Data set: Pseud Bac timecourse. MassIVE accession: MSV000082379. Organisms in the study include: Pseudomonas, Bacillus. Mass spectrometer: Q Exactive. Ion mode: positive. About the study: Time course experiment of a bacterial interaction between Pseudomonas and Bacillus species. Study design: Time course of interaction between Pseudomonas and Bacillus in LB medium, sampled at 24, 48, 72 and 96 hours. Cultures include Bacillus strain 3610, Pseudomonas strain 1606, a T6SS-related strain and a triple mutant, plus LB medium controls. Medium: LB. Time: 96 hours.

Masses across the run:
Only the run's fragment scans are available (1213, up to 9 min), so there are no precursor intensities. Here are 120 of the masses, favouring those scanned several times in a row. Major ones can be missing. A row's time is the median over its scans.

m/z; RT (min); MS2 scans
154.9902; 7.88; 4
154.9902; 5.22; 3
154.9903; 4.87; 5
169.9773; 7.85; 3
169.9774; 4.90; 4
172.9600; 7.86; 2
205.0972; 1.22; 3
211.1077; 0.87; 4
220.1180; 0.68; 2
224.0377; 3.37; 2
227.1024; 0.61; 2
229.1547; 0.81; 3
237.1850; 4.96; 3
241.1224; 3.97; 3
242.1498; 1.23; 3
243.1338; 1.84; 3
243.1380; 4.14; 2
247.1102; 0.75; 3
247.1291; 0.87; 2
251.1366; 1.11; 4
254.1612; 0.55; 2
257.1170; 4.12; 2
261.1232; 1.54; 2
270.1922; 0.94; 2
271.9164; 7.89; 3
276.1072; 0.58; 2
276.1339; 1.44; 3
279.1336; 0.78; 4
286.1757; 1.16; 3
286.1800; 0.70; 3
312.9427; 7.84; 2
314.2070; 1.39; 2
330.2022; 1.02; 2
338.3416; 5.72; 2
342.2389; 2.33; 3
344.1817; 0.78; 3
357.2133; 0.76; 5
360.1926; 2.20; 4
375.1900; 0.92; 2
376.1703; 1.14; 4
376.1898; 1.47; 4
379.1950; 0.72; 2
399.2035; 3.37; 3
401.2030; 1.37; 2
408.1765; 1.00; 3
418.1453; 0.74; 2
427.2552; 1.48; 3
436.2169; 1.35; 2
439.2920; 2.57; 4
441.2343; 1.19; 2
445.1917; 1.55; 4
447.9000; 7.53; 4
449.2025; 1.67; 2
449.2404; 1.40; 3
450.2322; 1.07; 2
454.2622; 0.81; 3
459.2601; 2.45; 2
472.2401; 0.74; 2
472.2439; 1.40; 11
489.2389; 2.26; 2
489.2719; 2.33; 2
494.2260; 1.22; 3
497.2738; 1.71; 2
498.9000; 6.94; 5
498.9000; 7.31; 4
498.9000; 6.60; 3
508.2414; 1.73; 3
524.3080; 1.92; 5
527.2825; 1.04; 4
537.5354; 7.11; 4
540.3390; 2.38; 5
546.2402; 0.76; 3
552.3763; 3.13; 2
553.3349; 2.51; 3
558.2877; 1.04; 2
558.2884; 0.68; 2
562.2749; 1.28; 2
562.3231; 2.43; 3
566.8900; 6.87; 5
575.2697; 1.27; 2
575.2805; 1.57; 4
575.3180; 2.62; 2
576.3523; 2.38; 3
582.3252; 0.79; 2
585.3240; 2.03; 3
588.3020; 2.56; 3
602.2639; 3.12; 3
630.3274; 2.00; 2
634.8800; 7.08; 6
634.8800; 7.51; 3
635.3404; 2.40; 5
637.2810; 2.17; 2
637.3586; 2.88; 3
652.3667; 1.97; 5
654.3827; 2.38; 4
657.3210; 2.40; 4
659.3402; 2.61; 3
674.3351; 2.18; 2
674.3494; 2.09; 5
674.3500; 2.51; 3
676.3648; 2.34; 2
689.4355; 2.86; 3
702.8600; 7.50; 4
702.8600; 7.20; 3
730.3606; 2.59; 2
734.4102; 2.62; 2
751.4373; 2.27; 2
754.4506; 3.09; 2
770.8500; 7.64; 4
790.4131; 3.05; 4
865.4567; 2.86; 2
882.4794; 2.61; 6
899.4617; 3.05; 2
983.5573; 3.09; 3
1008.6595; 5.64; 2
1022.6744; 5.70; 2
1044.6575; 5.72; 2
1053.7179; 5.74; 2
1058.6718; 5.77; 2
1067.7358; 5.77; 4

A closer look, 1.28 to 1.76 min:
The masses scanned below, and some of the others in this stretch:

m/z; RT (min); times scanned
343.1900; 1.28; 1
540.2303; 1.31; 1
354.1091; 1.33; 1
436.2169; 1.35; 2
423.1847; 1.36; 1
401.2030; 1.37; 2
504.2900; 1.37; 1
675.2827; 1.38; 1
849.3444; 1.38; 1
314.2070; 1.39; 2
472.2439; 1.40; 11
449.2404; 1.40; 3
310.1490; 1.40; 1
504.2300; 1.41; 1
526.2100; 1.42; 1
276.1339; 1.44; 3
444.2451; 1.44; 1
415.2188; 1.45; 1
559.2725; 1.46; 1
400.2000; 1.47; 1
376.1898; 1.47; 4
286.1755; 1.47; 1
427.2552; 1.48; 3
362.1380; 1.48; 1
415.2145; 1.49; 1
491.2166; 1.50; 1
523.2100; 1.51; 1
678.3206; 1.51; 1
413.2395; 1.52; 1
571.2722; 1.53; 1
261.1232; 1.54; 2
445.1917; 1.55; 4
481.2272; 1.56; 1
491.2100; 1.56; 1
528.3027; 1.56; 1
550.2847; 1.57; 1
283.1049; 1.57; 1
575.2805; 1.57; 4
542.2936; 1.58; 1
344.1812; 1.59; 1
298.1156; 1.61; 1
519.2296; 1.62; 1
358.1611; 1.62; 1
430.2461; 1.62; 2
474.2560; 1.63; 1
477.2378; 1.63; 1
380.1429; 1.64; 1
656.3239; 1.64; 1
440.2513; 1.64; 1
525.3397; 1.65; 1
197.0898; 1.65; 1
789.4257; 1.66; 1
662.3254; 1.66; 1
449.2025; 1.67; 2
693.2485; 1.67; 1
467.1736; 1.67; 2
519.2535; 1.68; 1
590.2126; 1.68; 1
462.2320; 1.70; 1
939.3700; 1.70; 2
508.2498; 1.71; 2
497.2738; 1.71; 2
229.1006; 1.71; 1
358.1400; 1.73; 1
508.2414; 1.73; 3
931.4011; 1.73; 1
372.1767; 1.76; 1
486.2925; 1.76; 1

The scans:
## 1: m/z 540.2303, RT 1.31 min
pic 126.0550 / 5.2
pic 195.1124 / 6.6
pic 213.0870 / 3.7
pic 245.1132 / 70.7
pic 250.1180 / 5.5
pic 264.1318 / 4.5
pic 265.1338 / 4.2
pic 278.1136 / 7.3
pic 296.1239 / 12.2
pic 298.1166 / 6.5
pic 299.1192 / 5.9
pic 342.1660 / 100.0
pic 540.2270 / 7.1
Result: Likely formula C23H33N5O10 ([M+H]+, ion C23H34N5O10+). Confidence 0.97.
Peaks: 126.0550: C6H8NO2+ | 195.1124: C10H15N2O2+ | 245.1132: C10H17N2O5+ | 250.1180: C12H16N3O3+ | 265.1338: C17H17N2O+ | 278.1136: C13H16N3O4+ | 296.1239: C13H18N3O5+ | 342.1660: C15H24N3O6+ | 540.2270: C23H34N5O10+ precursor
Ranked candidates for C23H33N5O10 [M+H]+: O=C(O)CCC(NC(=O)C1CCCN1C(=O)C1CCCN1C(=O)C(CO)NC(=O)C1CCC(=O)N1)C(=O)O (in silico): 12% | none of these: 88%

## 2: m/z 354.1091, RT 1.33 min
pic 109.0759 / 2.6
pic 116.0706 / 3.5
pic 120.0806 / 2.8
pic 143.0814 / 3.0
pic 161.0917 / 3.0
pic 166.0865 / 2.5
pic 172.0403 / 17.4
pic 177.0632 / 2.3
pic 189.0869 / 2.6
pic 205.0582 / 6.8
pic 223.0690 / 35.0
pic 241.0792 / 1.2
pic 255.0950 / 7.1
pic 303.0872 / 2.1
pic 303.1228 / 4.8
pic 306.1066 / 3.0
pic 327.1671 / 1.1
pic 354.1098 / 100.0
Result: Likely formula C13H21N3O5S ([M+Na]+, ion C13H21N3NaO5S+). Confidence 0.98.
Peaks: 109.0759: C6H9N2+ | 116.0706: C5H10NO2+ | 120.0806: C8H10N+ | 143.0814: C6H11N2O2+ | 161.0917: C6H13N2O3+ | 166.0865: C9H12NO2+ | 177.0632: C7H10N2NaO2+ | 189.0869: C7H13N2O4+ | 205.0582: C8H10N2NaO3+ | 223.0690: C8H12N2NaO4+ | 255.0950: C9H16N2NaO5+ | 306.1066: C12H17N3NaO5+ | 354.1098: C13H21N3NaO5S+ precursor
Ranked candidates for C13H21N3O5S [M+Na]+: CSCCC(NC(=O)C(C)NC(=O)C1CCC(=O)N1)C(=O)O (in silico): 19% | none of these: 81%

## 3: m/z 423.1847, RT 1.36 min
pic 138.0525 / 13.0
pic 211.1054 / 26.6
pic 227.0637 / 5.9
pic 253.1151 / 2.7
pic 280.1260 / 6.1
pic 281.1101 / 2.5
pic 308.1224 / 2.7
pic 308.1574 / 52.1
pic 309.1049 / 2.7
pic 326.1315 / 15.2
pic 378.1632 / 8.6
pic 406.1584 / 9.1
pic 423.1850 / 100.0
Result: Likely formula C17H28N4O7 ([M+Na]+, ion C17H28N4NaO7+). Confidence 0.99.
Peaks: 138.0525: C5H9NNaO2+ | 211.1054: C8H16N2NaO3+ | 227.0637: C7H12N2NaO5+ | 280.1260: C11H19N3NaO4+ | 308.1224: C12H19N3NaO5+ | 308.1574: C13H23N3NaO4+ | 309.1049: C12H18N2NaO6+ | 326.1315: C12H21N3NaO6+ | 378.1632: C16H25N3NaO6+ | 406.1584: C17H25N3NaO7+ | 423.1850: C17H28N4NaO7+ precursor
Ranked candidates for C17H28N4O7 [M+Na]+: CC(NC(=O)CC(N)C(=O)O)C(=O)NC(C(=O)N1CCCC1C(=O)O)C(C)C (in silico): 16% | CC(NC(=O)C(N)CC(=O)O)C(=O)NC(C(=O)N1CCCC1C(=O)O)C(C)C (in silico): 5% | none of these: 79%

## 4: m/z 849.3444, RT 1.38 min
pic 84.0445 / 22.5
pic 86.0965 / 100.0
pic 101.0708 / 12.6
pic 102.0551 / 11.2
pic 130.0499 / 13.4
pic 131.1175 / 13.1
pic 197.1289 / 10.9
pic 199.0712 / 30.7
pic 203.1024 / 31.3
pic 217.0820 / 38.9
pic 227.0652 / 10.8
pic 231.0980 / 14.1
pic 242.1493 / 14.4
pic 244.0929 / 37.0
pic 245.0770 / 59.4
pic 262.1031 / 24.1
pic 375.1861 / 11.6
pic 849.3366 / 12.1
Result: Likely formula C33H52N8O18 ([M+H]+, ion C33H53N8O18+). Confidence 0.83.
Peaks: 84.0445: C4H6NO+ | 86.0965: C5H12N+ | 101.0708: C4H9N2O+ | 102.0551: C4H8NO2+ | 130.0499: C5H8NO3+ | 131.1175: C6H15N2O+ | 197.1289: C10H17N2O2+ | 199.0712: C8H11N2O4+ | 203.1024: C8H15N2O4+ | 217.0820: C8H13N2O5+ | 227.0652: C7H9N5O4+• | 242.1493: C11H20N3O3+ | 244.0929: C9H14N3O5+ | 245.0770: C9H13N2O6+ | 262.1031: C9H16N3O6+

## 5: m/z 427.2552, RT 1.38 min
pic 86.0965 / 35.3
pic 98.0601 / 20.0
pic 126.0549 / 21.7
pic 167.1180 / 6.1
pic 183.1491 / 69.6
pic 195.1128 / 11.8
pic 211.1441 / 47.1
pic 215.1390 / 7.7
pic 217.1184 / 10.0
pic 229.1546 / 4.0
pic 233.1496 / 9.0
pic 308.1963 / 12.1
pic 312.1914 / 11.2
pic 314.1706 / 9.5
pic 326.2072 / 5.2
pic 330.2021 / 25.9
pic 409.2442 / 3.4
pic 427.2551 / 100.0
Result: Likely formula C20H34N4O6 ([M+H]+, ion C20H35N4O6+). Confidence 1.00. Class: Polypeptides.
Peaks: 86.0965: C5H12N+ | 98.0601: C5H8NO+ | 126.0549: C6H8NO2+ | 167.1180: C9H15N2O+ | 183.1491: C10H19N2O+ | 195.1128: C10H15N2O2+ | 211.1441: C11H19N2O2+ | 215.1390: C10H19N2O3+ | 217.1184: C9H17N2O4+ | 229.1546: C11H21N2O3+ | 233.1496: C10H21N2O4+ | 308.1963: C16H26N3O3+ | 312.1914: C15H26N3O4+ | 314.1706: C14H24N3O5+ | 326.2072: C16H28N3O4+ | 330.2021: C15H28N3O5+ | 409.2442: C20H33N4O5+ | 427.2551: C20H35N4O6+ precursor
Ranked candidates for C20H34N4O6 [M+H]+: CC(C)CC(NC(=O)C1CCCN1C(=O)C1CCCN1)C(=O)NC(C(=O)O)C(C)O (in silico): 10% | CCC(C)C(NC(=O)C1CCCN1C(=O)C1CCCN1)C(=O)NC(C(=O)O)C(C)O (in silico): 6% | none of these: 84%

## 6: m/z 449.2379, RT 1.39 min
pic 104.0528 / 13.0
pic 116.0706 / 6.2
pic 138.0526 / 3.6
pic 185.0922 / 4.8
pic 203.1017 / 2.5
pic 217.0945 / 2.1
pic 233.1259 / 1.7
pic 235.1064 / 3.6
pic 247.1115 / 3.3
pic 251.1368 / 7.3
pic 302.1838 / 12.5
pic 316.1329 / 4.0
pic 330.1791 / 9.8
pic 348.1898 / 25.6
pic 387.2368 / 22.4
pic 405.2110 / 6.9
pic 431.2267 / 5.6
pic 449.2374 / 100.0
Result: Likely formula C20H34N4O6 ([M+Na]+, ion C20H34N4NaO6+). Confidence 0.98.
Peaks: 116.0706: C5H10NO2+ | 138.0526: C5H9NNaO2+ | 185.0922: C8H13N2O3+ | 203.1017: C8H15N2O4+ | 217.0945: C10H14N2NaO2+ | 233.1259: C11H18N2NaO2+ | 235.1064: C10H16N2NaO3+ | 247.1115: C18H15O+ | 251.1368: C11H20N2NaO3+ | 302.1838: C15H25N3NaO2+ | 330.1791: C16H25N3NaO3+ | 348.1898: C16H27N3NaO4+ | 387.2368: C19H32N4NaO3+ | 405.2110: C18H30N4NaO5+ | 431.2267: C20H32N4NaO5+ | 449.2374: C20H34N4NaO6+ precursor

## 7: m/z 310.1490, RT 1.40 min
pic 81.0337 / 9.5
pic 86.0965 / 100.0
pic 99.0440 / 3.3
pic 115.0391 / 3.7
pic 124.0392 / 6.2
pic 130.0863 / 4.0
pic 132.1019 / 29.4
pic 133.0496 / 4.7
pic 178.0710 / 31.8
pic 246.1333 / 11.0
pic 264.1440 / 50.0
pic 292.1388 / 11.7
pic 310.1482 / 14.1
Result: Likely formula C12H23NO8 ([M+H]+, ion C12H24NO8+). Confidence 1.00.
Peaks: 81.0337: C5H5O+ | 86.0965: C5H12N+ | 124.0392: C6H6NO2+ | 130.0863: C6H12NO2+ | 132.1019: C6H14NO2+ | 133.0496: C5H9O4+ | 178.0710: C6H12NO5+ | 246.1333: C11H20NO5+ | 264.1440: C11H22NO6+ | 292.1388: C12H22NO7+ | 310.1482: C12H24NO8+ precursor
Ranked candidates for C12H23NO8 [M+H]+: CCC(C)C(NC(=O)C(O)C(O)C(O)C(O)CO)C(=O)O (in silico): 16% | CC(C)CC(NC(=O)C(O)C(O)C(O)C(O)CO)C(=O)O: 12% | none of these: 72%

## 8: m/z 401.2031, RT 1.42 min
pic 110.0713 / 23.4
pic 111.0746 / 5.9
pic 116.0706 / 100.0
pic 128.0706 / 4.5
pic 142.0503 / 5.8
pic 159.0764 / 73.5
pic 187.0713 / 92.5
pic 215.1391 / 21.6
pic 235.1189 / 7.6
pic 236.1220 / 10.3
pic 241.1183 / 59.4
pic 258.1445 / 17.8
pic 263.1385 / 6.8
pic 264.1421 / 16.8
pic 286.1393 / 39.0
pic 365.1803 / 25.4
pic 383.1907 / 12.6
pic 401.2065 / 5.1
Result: Elutes with scan 3, and together they fit one molecule, C17H28N4O7, as [M+Na]+ there and [M+H]+ here. That would make the ion C17H29N4O7+.
Peaks: 110.0713: C5H8N3+ | 116.0706: C5H10NO2+ | 128.0706: C6H10NO2+ | 142.0503: C6H8NO3+ | 159.0764: C6H11N2O3+ | 187.0713: C7H11N2O4+ | 215.1391: C10H19N2O3+ | 235.1189: C11H15N4O2+ | 241.1183: C11H17N2O4+ | 258.1445: C11H20N3O4+ | 263.1385: C14H19N2O3+ | 286.1393: C12H20N3O5+ | 365.1803: C17H25N4O5+ | 401.2065: C17H29N4O7+ precursor

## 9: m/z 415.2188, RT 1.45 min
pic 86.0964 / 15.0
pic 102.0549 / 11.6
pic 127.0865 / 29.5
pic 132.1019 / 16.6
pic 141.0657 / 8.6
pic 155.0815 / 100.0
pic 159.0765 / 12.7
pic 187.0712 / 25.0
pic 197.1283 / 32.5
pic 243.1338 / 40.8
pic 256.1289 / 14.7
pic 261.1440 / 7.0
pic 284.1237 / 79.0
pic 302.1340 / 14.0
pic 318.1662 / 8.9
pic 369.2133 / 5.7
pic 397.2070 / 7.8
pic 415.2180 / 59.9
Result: Likely formula C18H30N4O7 ([M+H]+, ion C18H31N4O7+). Confidence 1.00.
Peaks: 86.0964: C5H12N+ | 102.0549: C4H8NO2+ | 127.0865: C6H11N2O+ | 132.1019: C6H14NO2+ | 141.0657: C6H9N2O2+ | 155.0815: C7H11N2O2+ | 159.0765: C6H11N2O3+ | 187.0712: C7H11N2O4+ | 197.1283: C10H17N2O2+ | 243.1338: C11H19N2O4+ | 256.1289: C11H18N3O4+ | 261.1440: C11H21N2O5+ | 284.1237: C12H18N3O5+ | 302.1340: C12H20N3O6+ | 318.1662: C13H24N3O6+ | 369.2133: C17H29N4O5+ | 397.2070: C18H29N4O6+ | 415.2180: C18H31N4O7+ precursor
Ranked candidates for C18H30N4O7 [M+H]+: CC(C)CC(NC(=O)C(CCC(=O)O)NC(=O)CNC(=O)C1CCCN1)C(=O)O (in silico): 6% | CCC(C)C(NC(=O)C(CCC(=O)O)NC(=O)CNC(=O)C1CCCN1)C(=O)O (in silico): 5% | none of these: 89%

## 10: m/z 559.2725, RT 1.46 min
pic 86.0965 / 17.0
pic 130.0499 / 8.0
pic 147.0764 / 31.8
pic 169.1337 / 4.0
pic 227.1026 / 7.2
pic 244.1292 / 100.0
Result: The ion is C23H39N6O10+. Confidence 0.99. Class: Polypeptides.
Peaks: 86.0965: C5H12N+ | 130.0499: C5H8NO3+ | 147.0764: C5H11N2O3+ | 227.1026: C10H15N2O4+ | 244.1292: C10H18N3O4+

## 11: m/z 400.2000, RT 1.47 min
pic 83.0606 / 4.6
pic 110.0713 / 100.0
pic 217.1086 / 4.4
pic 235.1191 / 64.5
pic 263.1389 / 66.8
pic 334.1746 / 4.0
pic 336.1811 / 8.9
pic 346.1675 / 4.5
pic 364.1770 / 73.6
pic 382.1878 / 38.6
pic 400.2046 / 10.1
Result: Tentatively NC(Cc1cnc[nH]1)C(=O)N1CCCC1C(=O)NC(Cc1ccccc1)C(=O)O or a related isomer (C20H25N5O4, [M+H]+). Confidence 0.60. Class: Polypeptides.
Peaks: 83.0606: C4H7N2+ | 110.0713: C5H8N3+ | 217.1086: C11H13N4O+ | 235.1191: C11H15N4O2+ | 263.1389: C14H19N2O3+ | 336.1811: C19H22N5O+ | 346.1675: C20H20N5O+ | 364.1770: C20H22N5O2+ | 382.1878: C20H24N5O3+

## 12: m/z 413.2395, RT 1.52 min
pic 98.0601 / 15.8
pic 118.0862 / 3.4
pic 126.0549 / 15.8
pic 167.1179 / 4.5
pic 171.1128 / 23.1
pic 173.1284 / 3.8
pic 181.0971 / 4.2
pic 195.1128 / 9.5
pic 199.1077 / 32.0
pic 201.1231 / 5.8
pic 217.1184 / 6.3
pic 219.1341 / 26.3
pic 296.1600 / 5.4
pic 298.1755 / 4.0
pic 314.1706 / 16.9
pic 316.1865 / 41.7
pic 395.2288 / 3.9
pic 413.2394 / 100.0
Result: Likely formula C19H32N4O6 ([M+H]+, ion C19H33N4O6+). Confidence 0.98.
Peaks: 98.0601: C5H8NO+ | 118.0862: C5H12NO2+ | 126.0549: C6H8NO2+ | 167.1179: C9H15N2O+ | 171.1128: C8H15N2O2+ | 173.1284: C8H17N2O2+ | 181.0971: C9H13N2O2+ | 195.1128: C10H15N2O2+ | 199.1077: C9H15N2O3+ | 201.1231: C9H17N2O3+ | 217.1184: C9H17N2O4+ | 219.1341: C9H19N2O4+ | 296.1600: C14H22N3O4+ | 298.1755: C14H24N3O4+ | 314.1706: C14H24N3O5+ | 316.1865: C14H26N3O5+ | 395.2288: C19H31N4O5+ | 413.2394: C19H33N4O6+ precursor
Ranked candidates for C19H32N4O6 [M+H]+: CC(C)C(NC(=O)C(NC(=O)C1CCCN1C(=O)C1CCCN1)C(C)O)C(=O)O (in silico): 20% | none of these: 80%

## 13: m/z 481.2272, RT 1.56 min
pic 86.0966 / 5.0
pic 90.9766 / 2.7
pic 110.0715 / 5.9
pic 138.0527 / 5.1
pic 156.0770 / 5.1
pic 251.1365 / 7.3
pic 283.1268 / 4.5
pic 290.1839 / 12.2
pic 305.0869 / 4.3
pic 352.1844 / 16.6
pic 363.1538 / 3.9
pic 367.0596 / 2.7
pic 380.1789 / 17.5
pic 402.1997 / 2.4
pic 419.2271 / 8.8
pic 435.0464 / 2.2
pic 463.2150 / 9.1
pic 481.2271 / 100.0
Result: The ion is C20H34N4NaO8+. This ion alone may not settle the call. Confidence 0.90.
Peaks: 86.0966: C5H12N+ | 110.0715: C5H8N3+ | 138.0527: C5H9NNaO2+ | 156.0770: C6H10N3O2+ | 251.1365: C11H20N2NaO3+ | 283.1268: C11H20N2NaO5+ | 290.1839: C14H25N3NaO2+ | 352.1844: C15H27N3NaO5+ | 380.1789: C16H27N3NaO6+ | 402.1997: C19H29N3NaO5+ | 419.2271: C19H32N4NaO5+ | 463.2150: C20H32N4NaO7+ | 481.2271: C20H34N4NaO8+ precursor

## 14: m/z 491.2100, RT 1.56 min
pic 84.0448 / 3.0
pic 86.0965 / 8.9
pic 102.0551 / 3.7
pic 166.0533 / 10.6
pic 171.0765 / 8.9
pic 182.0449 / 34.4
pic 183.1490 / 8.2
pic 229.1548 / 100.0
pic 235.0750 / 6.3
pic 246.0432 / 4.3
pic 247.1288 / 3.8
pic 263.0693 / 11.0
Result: Best ion formula, uncertain: C21H32N4NaO8+. This ion alone may not settle the call. Confidence 0.61.
Peaks: 86.0965: C5H12N+ | 166.0533: C11H6N2+• | 171.0765: C7H11N2O3+ | 182.0449: C8H8NO4+ | 183.1490: C10H19N2O+ | 229.1548: C11H21N2O3+ | 235.0750: C16H11O2+

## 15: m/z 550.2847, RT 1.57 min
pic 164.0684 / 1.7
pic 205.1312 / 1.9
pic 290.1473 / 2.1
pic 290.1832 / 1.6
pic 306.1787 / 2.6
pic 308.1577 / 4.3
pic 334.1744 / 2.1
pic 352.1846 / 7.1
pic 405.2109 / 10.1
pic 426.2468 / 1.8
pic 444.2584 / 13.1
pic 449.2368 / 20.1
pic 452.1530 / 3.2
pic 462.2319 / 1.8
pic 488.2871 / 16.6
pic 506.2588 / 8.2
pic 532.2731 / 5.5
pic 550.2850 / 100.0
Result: Likely formula C24H41N5O8 ([M+Na]+, ion C24H41N5NaO8+). Confidence 1.00.
Peaks: 164.0684: C7H11NNaO2+ | 205.1312: C10H18N2NaO+ | 306.1787: C14H25N3NaO3+ | 334.1744: C15H25N3NaO4+ | 352.1846: C15H27N3NaO5+ | 405.2109: C18H30N4NaO5+ | 449.2368: C20H34N4NaO6+ | 462.2319: C20H33N5NaO6+ | 532.2731: C24H39N5NaO7+ | 550.2850: C24H41N5NaO8+ precursor

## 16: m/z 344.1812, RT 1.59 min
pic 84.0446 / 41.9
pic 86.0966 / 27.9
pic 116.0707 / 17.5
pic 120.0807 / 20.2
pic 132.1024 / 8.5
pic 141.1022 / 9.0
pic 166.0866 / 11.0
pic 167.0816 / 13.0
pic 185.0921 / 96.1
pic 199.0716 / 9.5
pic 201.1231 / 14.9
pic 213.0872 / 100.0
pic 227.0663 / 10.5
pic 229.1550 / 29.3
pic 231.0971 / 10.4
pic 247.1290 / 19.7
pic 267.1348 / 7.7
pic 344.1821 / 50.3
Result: Likely formula C15H25N3O6 ([M+H]+, ion C15H26N3O6+). Confidence 1.00.
Peaks: 84.0446: C4H6NO+ | 86.0966: C5H12N+ | 116.0707: C5H10NO2+ | 120.0807: C8H10N+ | 132.1024: C6H14NO2+ | 141.1022: C7H13N2O+ | 166.0866: C9H12NO2+ | 167.0816: C8H11N2O2+ | 185.0921: C8H13N2O3+ | 199.0716: C8H11N2O4+ | 201.1231: C9H17N2O3+ | 213.0872: C9H13N2O4+ | 227.0663: C9H11N2O5+ | 229.1550: C11H21N2O3+ | 231.0971: C9H15N2O5+ | 247.1290: C10H19N2O5+ | 267.1348: C13H19N2O4+ | 344.1821: C15H26N3O6+ precursor

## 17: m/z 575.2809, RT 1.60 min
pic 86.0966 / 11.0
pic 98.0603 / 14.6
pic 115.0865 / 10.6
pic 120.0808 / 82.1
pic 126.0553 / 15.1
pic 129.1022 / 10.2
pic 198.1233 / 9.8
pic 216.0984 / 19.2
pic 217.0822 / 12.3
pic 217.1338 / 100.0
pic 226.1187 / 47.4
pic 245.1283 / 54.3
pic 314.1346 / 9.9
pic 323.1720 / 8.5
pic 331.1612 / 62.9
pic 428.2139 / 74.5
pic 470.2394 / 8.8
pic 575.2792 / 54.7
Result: [M+H]+ of C27H38N6O8; probably NC(=O)CCC(NC(=O)C1CCCN1C(=O)C1CCCN1C(=O)C(N)Cc1ccccc1)C(=O)NC(CO)C(=O)O or a near isomer. Confidence 0.78.
Peaks: 86.0966: C5H12N+ | 98.0603: C5H8NO+ | 115.0865: C5H11N2O+ | 120.0808: C8H10N+ | 126.0553: C6H8NO2+ | 129.1022: C6H13N2O+ | 198.1233: C9H16N3O2+ | 216.0984: C8H14N3O4+ | 217.0822: C8H13N2O5+ | 217.1338: C13H17N2O+ | 226.1187: C10H16N3O3+ | 245.1283: C14H17N2O2+ | 314.1346: C13H20N3O6+ | 323.1720: C15H23N4O4+ | 331.1612: C13H23N4O6+ | 428.2139: C18H30N5O7+ | 470.2394: C24H32N5O5+ | 575.2792: C27H39N6O8+ precursor

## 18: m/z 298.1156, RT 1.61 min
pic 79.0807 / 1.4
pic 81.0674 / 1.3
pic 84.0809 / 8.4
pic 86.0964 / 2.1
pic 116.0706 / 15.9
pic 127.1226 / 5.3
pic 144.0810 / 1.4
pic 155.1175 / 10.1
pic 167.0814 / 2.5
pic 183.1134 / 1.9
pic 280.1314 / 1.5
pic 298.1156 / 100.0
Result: The ion is C14H17N3NaO3+. This ion alone may not settle the call. Confidence 0.97.
Peaks: 84.0809: C5H10N+ | 86.0964: C5H12N+ | 116.0706: C5H10NO2+ | 144.0810: C10H10N+ | 155.1175: C8H15N2O+ | 167.0814: C8H11N2O2+ | 183.1134: C9H15N2O2+ | 298.1156: C14H17N3NaO3+ precursor

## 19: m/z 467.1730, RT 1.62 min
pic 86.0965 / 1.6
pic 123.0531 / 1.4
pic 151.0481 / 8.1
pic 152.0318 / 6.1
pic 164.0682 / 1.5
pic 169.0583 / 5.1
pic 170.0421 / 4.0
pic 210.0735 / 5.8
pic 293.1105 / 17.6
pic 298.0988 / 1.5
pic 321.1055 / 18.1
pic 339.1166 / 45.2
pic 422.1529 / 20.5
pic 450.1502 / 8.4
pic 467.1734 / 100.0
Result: Precursor loses CH3NO to 422.1529. Candidate ion formulas, none certain: C18H28N4NaO9+, score 0.18; C22H28N4NaO4S+, score 0.10. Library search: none.

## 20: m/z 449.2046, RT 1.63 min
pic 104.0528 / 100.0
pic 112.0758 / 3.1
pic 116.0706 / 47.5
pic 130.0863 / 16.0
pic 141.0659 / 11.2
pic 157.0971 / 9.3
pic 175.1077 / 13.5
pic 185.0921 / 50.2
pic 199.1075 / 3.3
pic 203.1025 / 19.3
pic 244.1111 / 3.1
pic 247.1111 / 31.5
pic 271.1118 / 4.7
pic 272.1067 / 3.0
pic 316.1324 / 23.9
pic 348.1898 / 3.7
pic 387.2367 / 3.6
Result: Tentatively CSCCC(NC(=O)C(NC(=O)C(N)C(C)O)C(C)O)C(=O)N1CCCC1C(=O)O or a related isomer (C18H32N4O7S, [M+H]+). Confidence 0.55.
Peaks: 104.0528: C4H10NS+ | 116.0706: C5H10NO2+ | 130.0863: C6H12NO2+ | 141.0659: C6H9N2O2+ | 157.0971: C7H13N2O2+ | 175.1077: C7H15N2O3+ | 185.0921: C8H13N2O3+ | 203.1025: C8H15N2O4+ | 247.1111: C10H19N2O3S+ | 271.1118: C12H19N2O3S+ | 316.1324: C13H22N3O4S+

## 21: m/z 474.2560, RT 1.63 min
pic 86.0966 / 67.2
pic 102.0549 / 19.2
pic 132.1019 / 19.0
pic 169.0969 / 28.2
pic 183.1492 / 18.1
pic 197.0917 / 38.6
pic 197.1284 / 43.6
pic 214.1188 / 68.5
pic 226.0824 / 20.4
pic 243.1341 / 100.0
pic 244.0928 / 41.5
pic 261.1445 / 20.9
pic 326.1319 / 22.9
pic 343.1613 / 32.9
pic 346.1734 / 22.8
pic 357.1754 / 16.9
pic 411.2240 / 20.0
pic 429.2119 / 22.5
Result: Likely formula C20H35N5O8 ([M+H]+, ion C20H36N5O8+). Confidence 0.95.
Peaks: 86.0966: C5H12N+ | 102.0549: C4H8NO2+ | 132.1019: C6H14NO2+ | 169.0969: C8H13N2O2+ | 183.1492: C10H19N2O+ | 197.0917: C9H13N2O3+ | 197.1284: C10H17N2O2+ | 214.1188: C9H16N3O3+ | 226.0824: C9H12N3O4+ | 243.1341: C11H19N2O4+ | 244.0928: C9H14N3O5+ | 261.1445: C11H21N2O5+ | 326.1319: C9H20N5O8+ | 343.1613: C14H23N4O6+ | 357.1754: C15H25N4O6+ | 411.2240: C19H31N4O6+ | 429.2119: C19H31N3O8+•
Ranked candidates for C20H35N5O8 [M+H]+: CC(C)CC(NC(=O)C(CCC(=O)O)NC(=O)C(CC(N)=O)NC(=O)C(N)C(C)C)C(=O)O (in silico): 10% | CCC(C)C(NC(=O)C(CCC(=O)O)NC(=O)C(CC(N)=O)NC(=O)C(N)C(C)C)C(=O)O (in silico): 5% | none of these: 85%

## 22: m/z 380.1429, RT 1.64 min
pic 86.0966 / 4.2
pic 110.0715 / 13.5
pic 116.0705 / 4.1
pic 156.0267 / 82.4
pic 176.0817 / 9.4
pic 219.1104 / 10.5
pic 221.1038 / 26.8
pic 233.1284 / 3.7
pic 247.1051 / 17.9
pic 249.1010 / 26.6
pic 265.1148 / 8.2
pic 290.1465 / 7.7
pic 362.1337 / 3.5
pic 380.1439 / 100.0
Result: Likely formula C15H23N3O7 ([M+Na]+, ion C15H23N3NaO7+). Confidence 0.97.
Peaks: 86.0966: C5H12N+ | 110.0715: C5H8N3+ | 116.0705: C5H10NO2+ | 156.0267: C4H7NNaO4+ | 176.0817: C9H10N3O+ | 219.1104: C10H16N2NaO2+ | 221.1038: C12H15NO3+• | 233.1284: C13H17N2O2+ | 247.1051: C11H16N2NaO3+ | 265.1148: C11H18N2NaO4+ | 290.1465: C13H21N3NaO3+ | 362.1337: C15H21N3NaO6+ | 380.1439: C15H23N3NaO7+ precursor

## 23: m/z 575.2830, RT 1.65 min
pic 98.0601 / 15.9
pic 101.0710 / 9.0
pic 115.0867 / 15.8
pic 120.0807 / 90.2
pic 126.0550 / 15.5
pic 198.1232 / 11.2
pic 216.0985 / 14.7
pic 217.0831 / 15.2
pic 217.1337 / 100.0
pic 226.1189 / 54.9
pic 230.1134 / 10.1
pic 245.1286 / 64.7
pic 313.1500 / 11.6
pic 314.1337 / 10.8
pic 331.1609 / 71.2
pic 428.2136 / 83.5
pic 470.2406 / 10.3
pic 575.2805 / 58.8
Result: [M+H]+ of C27H38N6O8; probably NC(=O)CCC(NC(=O)C1CCCN1C(=O)C1CCCN1C(=O)C(N)Cc1ccccc1)C(=O)NC(CO)C(=O)O or a near isomer. Confidence 0.78.
Peaks: 98.0601: C5H8NO+ | 101.0710: C4H9N2O+ | 115.0867: C5H11N2O+ | 120.0807: C8H10N+ | 126.0550: C6H8NO2+ | 198.1232: C9H16N3O2+ | 216.0985: C8H14N3O4+ | 217.0831: C9H9N6O+ | 217.1337: C13H17N2O+ | 226.1189: C10H16N3O3+ | 230.1134: C9H16N3O4+ | 245.1286: C14H17N2O2+ | 313.1500: C13H21N4O5+ | 314.1337: C13H20N3O6+ | 331.1609: C13H23N4O6+ | 428.2136: C18H30N5O7+ | 470.2406: C24H32N5O5+ | 575.2805: C27H39N6O8+ precursor

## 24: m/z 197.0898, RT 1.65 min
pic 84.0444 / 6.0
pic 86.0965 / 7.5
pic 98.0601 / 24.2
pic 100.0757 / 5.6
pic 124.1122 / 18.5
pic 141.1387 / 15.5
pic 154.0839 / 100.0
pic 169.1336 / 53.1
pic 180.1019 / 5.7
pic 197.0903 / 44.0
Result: Likely formula C7H14N2O3 ([M+Na]+, ion C7H14N2NaO3+). Confidence 0.96.
Peaks: 84.0444: C4H6NO+ | 86.0965: C5H12N+ | 98.0601: C5H8NO+ | 100.0757: C5H10NO+ | 154.0839: C6H13NNaO2+ | 197.0903: C7H14N2NaO3+ precursor
Ranked candidates for C7H14N2O3 [M+Na]+: CC(C)CC(NC(N)=O)C(=O)O: 19% | 2-(carbamoylamino)-3-methylpentanoic acid, CCC(C)C(NC(N)=O)C(=O)O: 17% | none of these: 64%

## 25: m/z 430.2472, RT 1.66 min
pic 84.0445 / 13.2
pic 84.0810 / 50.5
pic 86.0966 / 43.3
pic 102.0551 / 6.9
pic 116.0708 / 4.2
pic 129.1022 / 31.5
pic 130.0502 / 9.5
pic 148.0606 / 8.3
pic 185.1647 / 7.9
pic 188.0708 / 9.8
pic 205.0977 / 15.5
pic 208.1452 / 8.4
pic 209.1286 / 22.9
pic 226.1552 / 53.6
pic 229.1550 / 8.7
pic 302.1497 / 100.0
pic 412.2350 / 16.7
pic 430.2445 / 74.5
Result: Tentatively NCCCCC(N)C(=O)N1CCCC1C(=O)NC(Cc1c[nH]c2ccccc12)C(=O)O or a related isomer (C22H31N5O4, [M+H]+). This scan alone may not settle the call. Confidence 0.53.
Peaks: 84.0445: C4H6NO+ | 84.0810: C5H10N+ | 86.0966: C5H12N+ | 102.0551: C4H8NO2+ | 116.0708: C5H10NO2+ | 129.1022: C6H13N2O+ | 130.0502: C5H8NO3+ | 148.0606: C5H10NO4+ | 185.1647: C10H21N2O+ | 188.0708: C11H10NO2+ | 205.0977: C11H13N2O2+ | 208.1452: C11H18N3O+ | 209.1286: C11H17N2O2+ | 226.1552: C11H20N3O2+ | 229.1550: C11H21N2O3+ | 302.1497: C16H20N3O3+ | 412.2350: C22H30N5O3+ | 430.2445: C22H32N5O4+ precursor

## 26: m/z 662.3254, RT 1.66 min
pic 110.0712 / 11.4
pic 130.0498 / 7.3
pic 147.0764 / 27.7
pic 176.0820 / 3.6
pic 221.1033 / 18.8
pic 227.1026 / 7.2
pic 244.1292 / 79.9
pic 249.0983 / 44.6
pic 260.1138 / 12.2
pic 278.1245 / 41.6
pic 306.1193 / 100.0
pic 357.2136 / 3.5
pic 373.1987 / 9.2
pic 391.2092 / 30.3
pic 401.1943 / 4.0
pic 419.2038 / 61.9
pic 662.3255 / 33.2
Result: Likely formula C29H43N9O9 ([M+H]+, ion C29H44N9O9+). Confidence 0.96.
Peaks: 110.0712: C5H8N3+ | 130.0498: C5H8NO3+ | 147.0764: C5H11N2O3+ | 221.1033: C10H13N4O2+ | 227.1026: C10H15N2O4+ | 244.1292: C10H18N3O4+ | 249.0983: C11H13N4O3+ | 662.3255: C29H44N9O9+ precursor
Ranked candidates for C29H43N9O9 [M+H]+: CC(C)CC(NC(=O)CNC(=O)C(Cc1cnc[nH]1)NC(=O)C1CCC(=O)N1)C(=O)N1CCCC1C(=O)NC(CCC(N)=O)C(=O)O (in silico): 12% | CCC(C)C(NC(=O)CNC(=O)C(Cc1cnc[nH]1)NC(=O)C1CCC(=O)N1)C(=O)N1CCCC1C(=O)NC(CCC(N)=O)C(=O)O (in silico): 9% | none of these: 79%

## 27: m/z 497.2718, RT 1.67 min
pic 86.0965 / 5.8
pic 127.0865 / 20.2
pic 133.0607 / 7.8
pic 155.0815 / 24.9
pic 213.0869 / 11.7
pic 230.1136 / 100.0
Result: Tentatively CCC(C)C(NC(=O)C1CCCN1C(=O)CN)C(=O)N1CCCC1C(=O)NC(CC(N)=O)C(=O)O or a related isomer (C22H36N6O7, [M+H]+). Confidence 0.52. Class: Polypeptides.
Peaks: 86.0965: C5H12N+ | 127.0865: C6H11N2O+ | 133.0607: C4H9N2O3+ | 155.0815: C7H11N2O2+ | 213.0869: C9H13N2O4+ | 230.1136: C9H16N3O4+

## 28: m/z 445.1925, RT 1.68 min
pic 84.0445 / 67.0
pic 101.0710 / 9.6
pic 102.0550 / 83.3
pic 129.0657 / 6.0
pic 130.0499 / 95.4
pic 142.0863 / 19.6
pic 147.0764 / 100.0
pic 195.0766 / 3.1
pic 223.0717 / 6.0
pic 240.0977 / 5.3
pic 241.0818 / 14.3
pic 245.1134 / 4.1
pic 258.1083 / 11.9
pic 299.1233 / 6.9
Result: Probably not a sample metabolite as such: magnesium adduct ion, MgC16H36NO9Cl+. Confidence 0.55.

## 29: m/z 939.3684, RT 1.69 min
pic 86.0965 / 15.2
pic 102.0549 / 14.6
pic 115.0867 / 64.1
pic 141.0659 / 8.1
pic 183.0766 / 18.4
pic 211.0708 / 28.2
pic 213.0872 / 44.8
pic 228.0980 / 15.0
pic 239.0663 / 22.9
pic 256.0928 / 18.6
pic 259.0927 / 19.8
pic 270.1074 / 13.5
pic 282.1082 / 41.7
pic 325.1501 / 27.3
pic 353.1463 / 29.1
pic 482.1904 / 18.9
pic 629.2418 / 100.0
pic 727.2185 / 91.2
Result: Small ions: 141.0659 C6H9N2O2+, 115.0867 C5H11N2O+, 102.0549 C4H8NO2+, 86.0965 C5H12N+. Formula: undetermined. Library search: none.

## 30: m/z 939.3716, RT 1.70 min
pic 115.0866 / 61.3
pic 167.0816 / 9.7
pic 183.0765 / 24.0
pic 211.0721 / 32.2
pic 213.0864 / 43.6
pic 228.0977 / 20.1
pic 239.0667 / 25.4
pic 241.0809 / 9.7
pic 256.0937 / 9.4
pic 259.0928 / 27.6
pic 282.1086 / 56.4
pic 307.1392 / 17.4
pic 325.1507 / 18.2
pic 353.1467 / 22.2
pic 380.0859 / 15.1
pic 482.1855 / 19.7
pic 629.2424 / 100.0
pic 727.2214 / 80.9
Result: Small ions: 167.0816 C8H11N2O2+, 115.0866 C5H11N2O+. Formula: undetermined. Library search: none.

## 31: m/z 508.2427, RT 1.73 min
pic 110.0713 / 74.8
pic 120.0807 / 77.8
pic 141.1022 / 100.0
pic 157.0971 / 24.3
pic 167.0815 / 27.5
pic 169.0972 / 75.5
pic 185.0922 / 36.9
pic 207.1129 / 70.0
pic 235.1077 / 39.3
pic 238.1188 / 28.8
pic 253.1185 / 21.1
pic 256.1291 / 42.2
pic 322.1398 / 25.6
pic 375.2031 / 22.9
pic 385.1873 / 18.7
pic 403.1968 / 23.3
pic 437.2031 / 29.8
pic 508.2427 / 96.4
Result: Likely formula C23H33N5O8 ([M+H]+, ion C23H34N5O8+). Confidence 0.90. Class: Polypeptides. This scan alone may not settle the call.
Peaks: 110.0713: C5H8N3+ | 120.0807: C8H10N+ | 141.1022: C7H13N2O+ | 157.0971: C7H13N2O2+ | 167.0815: C8H11N2O2+ | 169.0972: C8H13N2O2+ | 185.0922: C8H13N2O3+ | 207.1129: C11H15N2O2+ | 235.1077: C12H15N2O3+ | 238.1188: C11H16N3O3+ | 253.1185: C12H17N2O4+ | 256.1291: C11H18N3O4+ | 322.1398: C15H20N3O5+ | 403.1968: C20H27N4O5+ | 437.2031: C20H29N4O7+ | 508.2427: C23H34N5O8+ precursor
Ranked candidates for C23H33N5O8 [M+H]+: CC(N)C(=O)N1CCCC1C(=O)NC(CO)C(=O)NC(Cc1ccccc1)C(=O)NC(CO)C(=O)O (in silico): 16% | none of these: 84%

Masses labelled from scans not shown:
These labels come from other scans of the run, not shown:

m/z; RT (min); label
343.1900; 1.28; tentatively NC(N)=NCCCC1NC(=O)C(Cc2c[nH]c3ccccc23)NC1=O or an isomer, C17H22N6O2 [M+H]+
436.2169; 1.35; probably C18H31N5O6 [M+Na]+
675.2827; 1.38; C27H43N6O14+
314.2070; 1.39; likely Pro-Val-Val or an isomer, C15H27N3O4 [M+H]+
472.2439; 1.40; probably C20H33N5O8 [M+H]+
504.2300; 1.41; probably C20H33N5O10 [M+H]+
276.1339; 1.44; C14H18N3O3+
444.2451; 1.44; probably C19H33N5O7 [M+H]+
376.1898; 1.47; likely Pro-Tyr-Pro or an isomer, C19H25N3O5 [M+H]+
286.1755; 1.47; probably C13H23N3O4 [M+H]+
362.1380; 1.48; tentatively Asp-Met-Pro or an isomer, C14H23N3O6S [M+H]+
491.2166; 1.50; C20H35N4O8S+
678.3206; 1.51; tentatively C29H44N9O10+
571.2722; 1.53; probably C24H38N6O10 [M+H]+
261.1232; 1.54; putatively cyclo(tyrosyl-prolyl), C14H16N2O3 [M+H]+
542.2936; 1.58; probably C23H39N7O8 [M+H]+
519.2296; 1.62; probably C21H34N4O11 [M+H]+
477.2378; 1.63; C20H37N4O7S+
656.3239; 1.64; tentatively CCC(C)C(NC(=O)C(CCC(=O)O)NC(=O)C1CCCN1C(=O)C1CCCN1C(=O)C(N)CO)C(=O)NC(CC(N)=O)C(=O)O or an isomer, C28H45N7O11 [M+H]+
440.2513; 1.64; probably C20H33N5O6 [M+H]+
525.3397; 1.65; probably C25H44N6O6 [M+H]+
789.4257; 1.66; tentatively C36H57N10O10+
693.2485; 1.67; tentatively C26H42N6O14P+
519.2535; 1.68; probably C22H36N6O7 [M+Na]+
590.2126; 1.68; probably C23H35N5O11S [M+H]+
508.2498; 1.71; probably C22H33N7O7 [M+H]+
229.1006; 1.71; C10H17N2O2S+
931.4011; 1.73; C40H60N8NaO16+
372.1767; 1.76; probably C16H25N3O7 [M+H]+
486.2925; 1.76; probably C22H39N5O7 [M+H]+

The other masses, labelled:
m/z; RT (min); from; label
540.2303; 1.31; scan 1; probably C23H33N5O10 [M+H]+
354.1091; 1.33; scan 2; probably C13H21N3O5S [M+Na]+
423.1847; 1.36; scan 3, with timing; probably [M+Na]+ of the molecule that gives 401.2030 (C17H28N4O7)
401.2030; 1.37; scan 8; probably C17H28N4O7 [M+H]+
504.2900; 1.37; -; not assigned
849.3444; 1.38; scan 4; probably C33H52N8O18 [M+H]+
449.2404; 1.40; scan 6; probably C20H34N4O6 [M+Na]+
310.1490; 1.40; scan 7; probably C12H23NO8 [M+H]+
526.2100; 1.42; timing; probably [M+Na]+ of the molecule that gives 504.2300 (C20H33N5O10)
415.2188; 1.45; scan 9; probably C18H30N4O7 [M+H]+
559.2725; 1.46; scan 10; C23H39N6O10+
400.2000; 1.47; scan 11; tentatively NC(Cc1cnc[nH]1)C(=O)N1CCCC1C(=O)NC(Cc1ccccc1)C(=O)O or an isomer, C20H25N5O4 [M+H]+
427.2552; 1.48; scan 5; probably C20H34N4O6 [M+H]+
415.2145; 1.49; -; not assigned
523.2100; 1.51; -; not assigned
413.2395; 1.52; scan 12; probably C19H32N4O6 [M+H]+
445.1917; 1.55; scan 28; probably a magnesium adduct ion
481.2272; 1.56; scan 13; probably C20H34N4NaO8+
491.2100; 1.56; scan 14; tentatively C21H32N4NaO8+
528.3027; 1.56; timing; probably [M+H]+ of the molecule that gives 550.2847 (C24H41N5O8)
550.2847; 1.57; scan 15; probably C24H41N5O8 [M+Na]+
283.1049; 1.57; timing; probably [M+Na]+ of the molecule that gives 261.1232 (putatively cyclo(tyrosyl-prolyl))
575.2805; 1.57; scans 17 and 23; likely NC(=O)CCC(NC(=O)C1CCCN1C(=O)C1CCCN1C(=O)C(N)Cc1ccccc1)C(=O)NC(CO)C(=O)O or an isomer, C27H38N6O8 [M+H]+
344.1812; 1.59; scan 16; probably C15H25N3O6 [M+H]+
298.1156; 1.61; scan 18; probably C14H17N3NaO3+
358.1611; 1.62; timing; probably [M+H]+ of the molecule that gives 380.1429 (C15H23N3O7)
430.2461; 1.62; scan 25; tentatively NCCCCC(N)C(=O)N1CCCC1C(=O)NC(Cc1c[nH]c2ccccc12)C(=O)O or an isomer, C22H31N5O4 [M+H]+
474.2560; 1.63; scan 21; probably C20H35N5O8 [M+H]+
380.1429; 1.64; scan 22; probably C15H23N3O7 [M+Na]+
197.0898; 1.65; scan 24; probably C7H14N2O3 [M+Na]+
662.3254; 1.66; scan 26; probably C29H43N9O9 [M+H]+
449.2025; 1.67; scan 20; tentatively CSCCC(NC(=O)C(NC(=O)C(N)C(C)O)C(C)O)C(=O)N1CCCC1C(=O)O or an isomer, C18H32N4O7S [M+H]+
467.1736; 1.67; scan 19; not assigned
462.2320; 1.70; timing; probably [M+Na]+ of the molecule that gives 440.2513 (C20H33N5O6)
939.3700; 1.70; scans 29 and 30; not assigned
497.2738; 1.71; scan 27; tentatively CCC(C)C(NC(=O)C1CCCN1C(=O)CN)C(=O)N1CCCC1C(=O)NC(CC(N)=O)C(=O)O or an isomer, C22H36N6O7 [M+H]+
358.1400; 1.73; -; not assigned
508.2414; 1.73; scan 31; probably C23H33N5O8 [M+H]+

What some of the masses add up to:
- At 1.37 min, 2 masses probably come from one molecule, C17H28N4O7: 401.2030 [M+H]+ and 423.1847 [M+Na]+.
- At 1.41 min, 2 masses probably come from one molecule, C20H33N5O10: 504.2300 [M+H]+ and 526.2100 [M+Na]+.
- At 1.54 min, 2 masses probably come from one molecule, putatively cyclo(tyrosyl-prolyl) (C14H16N2O3): 261.1232 [M+H]+ and 283.1049 [M+Na]+.
- At 1.57 min, 2 masses probably come from one molecule, C24H41N5O8: 550.2847 [M+Na]+ and 528.3027 [M+H]+.
- At 1.64 min, 2 masses probably come from one molecule, C15H23N3O7: 380.1429 [M+Na]+ and 358.1611 [M+H]+.
- At 1.64 min, 2 masses probably come from one molecule, C20H33N5O6: 440.2513 [M+H]+ and 462.2320 [M+Na]+.